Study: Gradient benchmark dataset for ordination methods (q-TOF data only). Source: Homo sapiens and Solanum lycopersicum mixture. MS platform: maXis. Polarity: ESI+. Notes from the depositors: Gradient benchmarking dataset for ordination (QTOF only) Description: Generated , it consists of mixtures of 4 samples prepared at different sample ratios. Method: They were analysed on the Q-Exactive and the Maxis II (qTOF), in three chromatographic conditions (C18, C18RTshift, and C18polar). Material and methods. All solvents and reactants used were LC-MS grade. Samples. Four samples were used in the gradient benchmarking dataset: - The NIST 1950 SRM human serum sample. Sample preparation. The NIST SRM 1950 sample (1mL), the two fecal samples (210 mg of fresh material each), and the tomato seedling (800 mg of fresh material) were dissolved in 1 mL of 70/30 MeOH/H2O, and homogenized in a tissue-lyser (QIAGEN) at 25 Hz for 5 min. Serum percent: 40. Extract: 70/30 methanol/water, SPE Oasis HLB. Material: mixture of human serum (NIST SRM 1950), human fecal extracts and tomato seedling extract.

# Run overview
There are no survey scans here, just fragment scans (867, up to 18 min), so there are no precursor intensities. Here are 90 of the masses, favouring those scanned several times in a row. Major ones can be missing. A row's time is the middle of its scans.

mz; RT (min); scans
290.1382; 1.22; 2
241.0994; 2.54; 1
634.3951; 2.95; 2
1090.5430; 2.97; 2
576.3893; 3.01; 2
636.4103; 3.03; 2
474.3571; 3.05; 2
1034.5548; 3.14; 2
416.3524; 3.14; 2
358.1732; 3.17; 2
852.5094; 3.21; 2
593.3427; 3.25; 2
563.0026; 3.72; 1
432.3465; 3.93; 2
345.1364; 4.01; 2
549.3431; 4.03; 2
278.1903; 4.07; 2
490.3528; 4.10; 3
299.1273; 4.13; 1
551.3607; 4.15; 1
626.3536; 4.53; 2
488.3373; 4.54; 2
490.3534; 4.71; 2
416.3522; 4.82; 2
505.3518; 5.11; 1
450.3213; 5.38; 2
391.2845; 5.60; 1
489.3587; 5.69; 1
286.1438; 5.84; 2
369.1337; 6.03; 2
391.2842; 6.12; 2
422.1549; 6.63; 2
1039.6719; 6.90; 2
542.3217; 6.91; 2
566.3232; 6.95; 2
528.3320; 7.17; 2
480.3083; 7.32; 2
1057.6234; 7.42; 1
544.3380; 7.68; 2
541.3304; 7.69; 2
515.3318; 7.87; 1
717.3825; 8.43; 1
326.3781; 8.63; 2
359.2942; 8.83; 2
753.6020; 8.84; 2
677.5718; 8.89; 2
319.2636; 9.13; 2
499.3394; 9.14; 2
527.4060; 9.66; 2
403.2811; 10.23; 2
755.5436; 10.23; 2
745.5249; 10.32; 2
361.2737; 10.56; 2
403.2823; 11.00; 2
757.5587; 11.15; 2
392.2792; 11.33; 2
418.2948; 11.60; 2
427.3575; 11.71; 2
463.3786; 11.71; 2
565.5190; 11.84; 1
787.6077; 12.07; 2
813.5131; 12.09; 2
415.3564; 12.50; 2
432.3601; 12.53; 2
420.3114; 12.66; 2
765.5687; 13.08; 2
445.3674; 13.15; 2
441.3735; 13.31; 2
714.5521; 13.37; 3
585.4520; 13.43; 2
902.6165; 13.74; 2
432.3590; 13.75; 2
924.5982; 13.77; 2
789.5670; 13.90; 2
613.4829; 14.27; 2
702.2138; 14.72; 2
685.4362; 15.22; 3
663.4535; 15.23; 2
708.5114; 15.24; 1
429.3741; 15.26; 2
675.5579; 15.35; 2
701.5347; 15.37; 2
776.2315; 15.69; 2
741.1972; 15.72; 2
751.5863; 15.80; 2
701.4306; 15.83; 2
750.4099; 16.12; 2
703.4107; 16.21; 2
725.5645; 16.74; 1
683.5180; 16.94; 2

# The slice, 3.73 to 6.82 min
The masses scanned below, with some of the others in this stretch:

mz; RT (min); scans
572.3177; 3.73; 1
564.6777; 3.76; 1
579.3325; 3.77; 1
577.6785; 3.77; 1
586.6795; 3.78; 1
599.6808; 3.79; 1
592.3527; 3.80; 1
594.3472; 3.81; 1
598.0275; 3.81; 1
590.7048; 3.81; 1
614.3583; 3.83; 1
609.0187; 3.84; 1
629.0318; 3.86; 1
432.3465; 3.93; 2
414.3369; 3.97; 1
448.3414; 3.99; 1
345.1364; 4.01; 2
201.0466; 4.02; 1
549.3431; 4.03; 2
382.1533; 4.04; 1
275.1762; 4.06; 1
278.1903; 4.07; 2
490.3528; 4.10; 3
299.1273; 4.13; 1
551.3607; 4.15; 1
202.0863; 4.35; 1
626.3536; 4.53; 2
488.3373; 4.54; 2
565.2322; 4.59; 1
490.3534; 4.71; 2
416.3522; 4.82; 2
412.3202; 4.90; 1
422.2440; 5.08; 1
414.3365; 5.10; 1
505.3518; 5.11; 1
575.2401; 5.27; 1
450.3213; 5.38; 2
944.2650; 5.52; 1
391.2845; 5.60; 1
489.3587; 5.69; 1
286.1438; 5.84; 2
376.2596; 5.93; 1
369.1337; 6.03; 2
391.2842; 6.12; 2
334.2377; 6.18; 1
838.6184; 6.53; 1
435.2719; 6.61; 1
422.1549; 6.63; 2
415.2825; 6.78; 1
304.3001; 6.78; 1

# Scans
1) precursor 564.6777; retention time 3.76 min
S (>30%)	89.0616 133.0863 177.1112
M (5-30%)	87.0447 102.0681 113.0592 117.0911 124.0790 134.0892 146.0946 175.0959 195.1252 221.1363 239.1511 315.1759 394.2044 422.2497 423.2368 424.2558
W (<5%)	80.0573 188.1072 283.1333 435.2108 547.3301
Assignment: Low-mass fragments fit 133.0863 C6H13O3+, 117.0911 C6H13O2+, 87.0447 C4H7O2+. Possible markers: 133.0863 (polyethylene glycol unit). No confident formula. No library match.

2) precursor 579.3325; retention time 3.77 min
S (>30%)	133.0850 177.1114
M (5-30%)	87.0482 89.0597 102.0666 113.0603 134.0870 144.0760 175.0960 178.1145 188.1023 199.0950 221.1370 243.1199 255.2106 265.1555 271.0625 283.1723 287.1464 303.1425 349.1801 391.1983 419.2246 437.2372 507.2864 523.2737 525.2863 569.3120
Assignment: Low-mass fragments fit 144.0760 C5H10N3O2+, 113.0603 C6H9O2+, 89.0597 C4H9O2+. Possible markers: 89.0597 (polyethylene glycol unit). No confident formula. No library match.

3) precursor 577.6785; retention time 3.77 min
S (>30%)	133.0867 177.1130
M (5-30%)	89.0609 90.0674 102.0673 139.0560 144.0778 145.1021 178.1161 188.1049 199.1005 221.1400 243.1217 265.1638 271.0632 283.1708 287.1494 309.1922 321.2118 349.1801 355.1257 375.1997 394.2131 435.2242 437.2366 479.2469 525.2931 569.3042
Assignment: Low-mass fragments fit 145.1021 C11H13+, 133.0867 C6H13O3+. Possible markers: 133.0867 (polyethylene glycol unit). No confident formula. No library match.

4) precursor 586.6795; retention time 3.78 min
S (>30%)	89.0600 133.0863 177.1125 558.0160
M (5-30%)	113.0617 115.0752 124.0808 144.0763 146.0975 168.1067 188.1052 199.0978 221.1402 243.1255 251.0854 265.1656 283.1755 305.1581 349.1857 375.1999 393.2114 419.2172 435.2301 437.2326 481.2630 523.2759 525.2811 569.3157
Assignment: Low-mass fragments fit 144.0763 C5H10N3O2+, 133.0863 C6H13O3+, 89.0600 C4H9O2+. Possible markers: 133.0863 (polyethylene glycol unit), 89.0600 (polyethylene glycol unit). No confident formula. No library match.

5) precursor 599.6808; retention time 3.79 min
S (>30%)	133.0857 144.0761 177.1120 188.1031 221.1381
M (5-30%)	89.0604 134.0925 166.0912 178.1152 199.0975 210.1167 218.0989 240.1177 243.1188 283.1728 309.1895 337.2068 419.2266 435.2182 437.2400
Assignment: Low-mass fragments fit 144.0761 C5H10N3O2+, 89.0604 C4H9O2+. Possible markers: 89.0604 (polyethylene glycol unit). No confident formula. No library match.

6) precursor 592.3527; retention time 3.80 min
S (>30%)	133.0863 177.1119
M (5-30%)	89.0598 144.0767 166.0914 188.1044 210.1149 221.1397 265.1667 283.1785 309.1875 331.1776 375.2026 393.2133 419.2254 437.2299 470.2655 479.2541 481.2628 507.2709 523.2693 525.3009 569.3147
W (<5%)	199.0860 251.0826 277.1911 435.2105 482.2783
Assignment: Low-mass fragments fit 133.0863 C6H13O3+, 89.0598 C4H9O2+. Possible markers: 133.0863 (polyethylene glycol unit). No confident formula. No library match.

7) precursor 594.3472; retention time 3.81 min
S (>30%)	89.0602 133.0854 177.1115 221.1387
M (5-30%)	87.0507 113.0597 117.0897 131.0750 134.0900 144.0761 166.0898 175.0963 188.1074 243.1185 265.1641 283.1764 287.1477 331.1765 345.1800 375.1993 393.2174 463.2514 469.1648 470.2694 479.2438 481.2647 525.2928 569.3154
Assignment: Best ion formula, uncertain: C28H52NO12+.
Peak assignments: 481.2647 C22H41O11+ | 463.2514 C22H39O10+ | 375.1993 C18H31O8+ | 345.1800 C16H27NO7+• | 331.1765 C16H27O7+ | 287.1477 C14H23O6+ | 283.1764 C12H27O7+ | 265.1641 C12H25O6+ | 221.1387 C10H21O5+ | 188.1074 C12H14NO+ | 177.1115 C8H17O4+ | 175.0963 C8H15O4+ | 133.0854 C6H13O3+ | 113.0597 C6H9O2+ | 89.0602 C4H9O2+
Possible structures for C28H51NO12 [M+H]+ (probability): O=C(O)CCOCCOCCOCCOCCOCCOCCOCCOCCNC(=O)OC1CCC=CCCC1, p=0.23 | not listed, p=0.77

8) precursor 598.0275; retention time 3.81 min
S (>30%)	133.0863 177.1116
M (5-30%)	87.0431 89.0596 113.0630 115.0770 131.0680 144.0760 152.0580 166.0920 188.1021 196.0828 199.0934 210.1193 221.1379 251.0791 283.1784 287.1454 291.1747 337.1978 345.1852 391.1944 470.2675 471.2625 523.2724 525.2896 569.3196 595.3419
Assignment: Low-mass fragments fit 144.0760 C5H10N3O2+, 133.0863 C6H13O3+, 89.0596 C4H9O2+, 87.0431 C4H7O2+. Possible markers: 133.0863 (polyethylene glycol unit), 89.0596 (polyethylene glycol unit). No confident formula. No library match.

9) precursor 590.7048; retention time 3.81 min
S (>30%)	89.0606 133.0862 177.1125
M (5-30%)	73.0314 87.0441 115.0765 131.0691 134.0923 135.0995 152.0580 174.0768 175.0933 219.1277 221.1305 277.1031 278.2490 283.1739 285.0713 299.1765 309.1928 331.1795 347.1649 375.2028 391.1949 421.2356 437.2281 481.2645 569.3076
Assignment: Low-mass fragments fit 133.0862 C6H13O3+, 89.0606 C4H9O2+, 87.0441 C4H7O2+. Possible markers: 133.0862 (polyethylene glycol unit), 89.0606 (polyethylene glycol unit). No confident formula. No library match.

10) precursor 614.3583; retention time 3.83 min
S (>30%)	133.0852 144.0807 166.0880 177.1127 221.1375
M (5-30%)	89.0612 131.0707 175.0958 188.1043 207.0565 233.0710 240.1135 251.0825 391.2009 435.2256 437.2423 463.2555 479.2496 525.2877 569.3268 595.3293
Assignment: Low-mass fragments fit 144.0807 C10H10N+, 131.0707 C6H11O3+. No confident formula. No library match.

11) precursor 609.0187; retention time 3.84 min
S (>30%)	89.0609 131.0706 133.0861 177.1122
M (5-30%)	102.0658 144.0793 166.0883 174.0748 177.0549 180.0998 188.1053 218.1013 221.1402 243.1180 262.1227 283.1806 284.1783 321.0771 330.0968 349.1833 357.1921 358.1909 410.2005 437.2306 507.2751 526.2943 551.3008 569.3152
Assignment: Low-mass fragments fit 133.0861 C6H13O3+, 131.0706 C6H11O3+, 102.0658 C3H8N3O+. Possible markers: 133.0861 (polyethylene glycol unit). No confident formula. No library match.

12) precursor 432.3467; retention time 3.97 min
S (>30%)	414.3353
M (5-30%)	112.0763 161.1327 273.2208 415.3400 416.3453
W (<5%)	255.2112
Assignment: [M+H]+ of C27H45NO3; a weak lead is CC1CNC2C(C)C3C(CC4C5CCC6CC(O)CCC6(C)C5CCC43C)OC2(O)C1 or something close to it.
Peak assignments: 414.3353 C27H44NO2+ loss of H2O | 273.2208 C19H29O+ | 255.2112 C19H27+ | 161.1327 C12H17+ | 112.0763 C6H10NO+
Possible structures for C27H45NO3 [M+H]+ (probability): CC1CNC2C(C)C3C(CC4C5CCC6CC(O)CCC6(C)C5CCC43C)OC2(O)C1, p=0.24 | CC1CNC2(CC1O)OC1CC3C4CCC5CC(O)CCC5(C)C4CCC3(C)C1C2C, p=0.06 | Peimine, CC1CCC2N(C1)CC1C3CC4C(CC(O)C5CC(O)CCC54C)C3CCC1C2(C)O, p=0.03 | not listed, p=0.67

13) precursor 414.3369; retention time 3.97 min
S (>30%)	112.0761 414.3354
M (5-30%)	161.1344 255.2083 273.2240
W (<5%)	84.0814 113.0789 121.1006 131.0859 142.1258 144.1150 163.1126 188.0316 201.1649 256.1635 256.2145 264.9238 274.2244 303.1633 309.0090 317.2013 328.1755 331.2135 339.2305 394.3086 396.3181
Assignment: Appears at about the same time as scan 12, and together they fit one molecule, C27H45NO3, as [M+H]+ there and [M+H-H2O]+ here. That would make the ion C27H44NO2+.

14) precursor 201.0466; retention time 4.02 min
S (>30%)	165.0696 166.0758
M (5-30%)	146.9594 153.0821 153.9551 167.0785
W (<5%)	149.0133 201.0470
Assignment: Best ion formula, uncertain: C13H10Cl+. The call may need more than this one scan.
Peak assignments: 201.0470 C13H10Cl+ precursor | 165.0696 C13H9+ loss of HCl
Possible structures for C13H11ClO [M+H-H2O]+ (probability): 4-Chlorobenzhydrol, OC(c1ccccc1)c1ccc(Cl)cc1, p=0.29 | (2-chlorophenyl)(phenyl)methanol, OC(c1ccccc1)c1ccccc1Cl, p=0.16 | not listed, p=0.55

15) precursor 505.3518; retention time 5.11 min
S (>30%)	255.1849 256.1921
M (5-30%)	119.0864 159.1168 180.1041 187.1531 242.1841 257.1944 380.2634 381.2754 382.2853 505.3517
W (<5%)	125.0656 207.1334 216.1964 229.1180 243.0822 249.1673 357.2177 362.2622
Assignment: Best ion formula, uncertain: C30H49O6+. This scan alone may not settle the call. Much of the strong signal is not assigned to this ion.

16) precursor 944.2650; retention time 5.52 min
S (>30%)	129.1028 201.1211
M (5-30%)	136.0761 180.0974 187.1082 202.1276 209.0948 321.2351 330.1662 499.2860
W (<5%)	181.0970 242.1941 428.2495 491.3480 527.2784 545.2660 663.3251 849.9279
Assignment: Low-mass fragments fit 136.0761 C8H10NO+, 129.1028 C6H13N2O+. No confident formula. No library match.

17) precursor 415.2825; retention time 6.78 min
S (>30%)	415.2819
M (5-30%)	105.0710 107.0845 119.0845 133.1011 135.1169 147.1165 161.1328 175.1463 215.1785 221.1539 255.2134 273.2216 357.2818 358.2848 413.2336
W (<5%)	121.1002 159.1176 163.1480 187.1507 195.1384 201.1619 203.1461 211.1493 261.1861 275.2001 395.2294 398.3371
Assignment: The ion is C24H40NaO4+.
Peak assignments: 415.2819 C24H40NaO4+ precursor | 275.2001 C18H27O2+ | 273.2216 C19H29O+ | 261.1861 C17H25O2+ | 221.1539 C14H21O2+ | 215.1785 C16H23+ | 211.1493 C16H19+ | 195.1384 C12H19O2+ | 163.1480 C12H19+ | 161.1328 C12H17+ | 159.1176 C12H15+ | 147.1165 C11H15+ | 135.1169 C10H15+ | 133.1011 C10H13+ | 121.1002 C9H13+ | 119.0845 C9H11+

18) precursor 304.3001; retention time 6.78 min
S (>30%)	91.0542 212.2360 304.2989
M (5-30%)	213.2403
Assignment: The ion is C21H38N+. This scan alone may not settle the call.

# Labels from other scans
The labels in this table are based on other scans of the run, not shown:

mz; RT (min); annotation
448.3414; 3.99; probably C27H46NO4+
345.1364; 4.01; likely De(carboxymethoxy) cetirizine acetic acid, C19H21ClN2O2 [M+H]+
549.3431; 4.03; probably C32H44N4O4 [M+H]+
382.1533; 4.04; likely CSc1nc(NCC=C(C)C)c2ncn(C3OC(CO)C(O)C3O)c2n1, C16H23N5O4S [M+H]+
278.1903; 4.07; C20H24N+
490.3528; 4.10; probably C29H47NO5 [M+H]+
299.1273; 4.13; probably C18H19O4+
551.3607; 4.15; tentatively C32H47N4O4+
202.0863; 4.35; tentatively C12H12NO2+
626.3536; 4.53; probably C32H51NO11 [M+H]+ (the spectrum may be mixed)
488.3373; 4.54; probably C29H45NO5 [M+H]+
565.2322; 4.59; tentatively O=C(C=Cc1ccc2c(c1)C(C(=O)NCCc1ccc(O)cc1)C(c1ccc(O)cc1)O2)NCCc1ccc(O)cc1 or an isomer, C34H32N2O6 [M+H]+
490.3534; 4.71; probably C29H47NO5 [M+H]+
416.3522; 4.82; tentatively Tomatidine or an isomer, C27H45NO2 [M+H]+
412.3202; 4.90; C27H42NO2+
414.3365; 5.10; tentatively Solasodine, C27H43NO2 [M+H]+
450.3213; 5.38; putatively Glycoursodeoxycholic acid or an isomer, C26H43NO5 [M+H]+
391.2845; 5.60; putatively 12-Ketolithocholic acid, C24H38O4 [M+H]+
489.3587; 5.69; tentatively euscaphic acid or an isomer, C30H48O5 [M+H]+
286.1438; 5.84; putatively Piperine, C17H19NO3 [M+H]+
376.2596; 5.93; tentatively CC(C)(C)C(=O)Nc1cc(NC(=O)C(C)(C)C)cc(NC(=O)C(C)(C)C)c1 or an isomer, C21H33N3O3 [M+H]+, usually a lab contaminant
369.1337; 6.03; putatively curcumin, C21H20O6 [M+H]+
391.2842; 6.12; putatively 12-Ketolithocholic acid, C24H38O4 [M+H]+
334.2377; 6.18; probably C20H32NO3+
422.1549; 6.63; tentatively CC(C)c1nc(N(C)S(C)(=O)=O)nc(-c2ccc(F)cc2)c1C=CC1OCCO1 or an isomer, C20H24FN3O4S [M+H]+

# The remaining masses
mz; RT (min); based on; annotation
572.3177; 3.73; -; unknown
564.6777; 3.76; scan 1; unknown
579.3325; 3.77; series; probably a PEG-type polymer or detergent, in a series with steps of C2H4O
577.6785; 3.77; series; probably a PEG-type polymer or detergent, in a series with steps of C2H4O
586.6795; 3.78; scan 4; unknown
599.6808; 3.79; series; probably a PEG-type polymer or detergent, in a series with steps of C2H4O
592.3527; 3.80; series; probably a PEG-type polymer or detergent, in a series with steps of C2H4O
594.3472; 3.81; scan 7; tentatively C28H52NO12+
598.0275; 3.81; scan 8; unknown
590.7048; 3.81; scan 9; unknown
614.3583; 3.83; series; probably a PEG-type polymer or detergent, in a series with steps of C2H4O
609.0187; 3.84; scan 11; unknown
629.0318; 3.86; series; probably a PEG-type polymer or detergent, in a series with steps of C2H4O
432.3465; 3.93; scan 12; tentatively CC1CNC2C(C)C3C(CC4C5CCC6CC(O)CCC6(C)C5CCC43C)OC2(O)C1 or an isomer, C27H45NO3 [M+H]+
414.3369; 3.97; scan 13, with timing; probably [M+H-H2O]+ of the molecule that gives 432.3465 (C27H45NO3)
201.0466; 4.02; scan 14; tentatively C13H10Cl+
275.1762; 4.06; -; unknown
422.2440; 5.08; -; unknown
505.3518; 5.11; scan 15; tentatively C30H49O6+ (the spectrum may be mixed)
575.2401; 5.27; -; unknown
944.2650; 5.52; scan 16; unknown
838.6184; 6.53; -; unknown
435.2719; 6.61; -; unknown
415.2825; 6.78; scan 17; C24H40NaO4+
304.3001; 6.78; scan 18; probably C21H38N+

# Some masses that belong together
- At 3.93 min, 2 masses probably come from one molecule, tentatively CC1CNC2C(C)C3C(CC4C5CCC6CC(O)CCC6(C)C5CCC43C)OC2(O)C1 or an isomer (C27H45NO3): 432.3465 [M+H]+ and 414.3369 [M+H-H2O]+.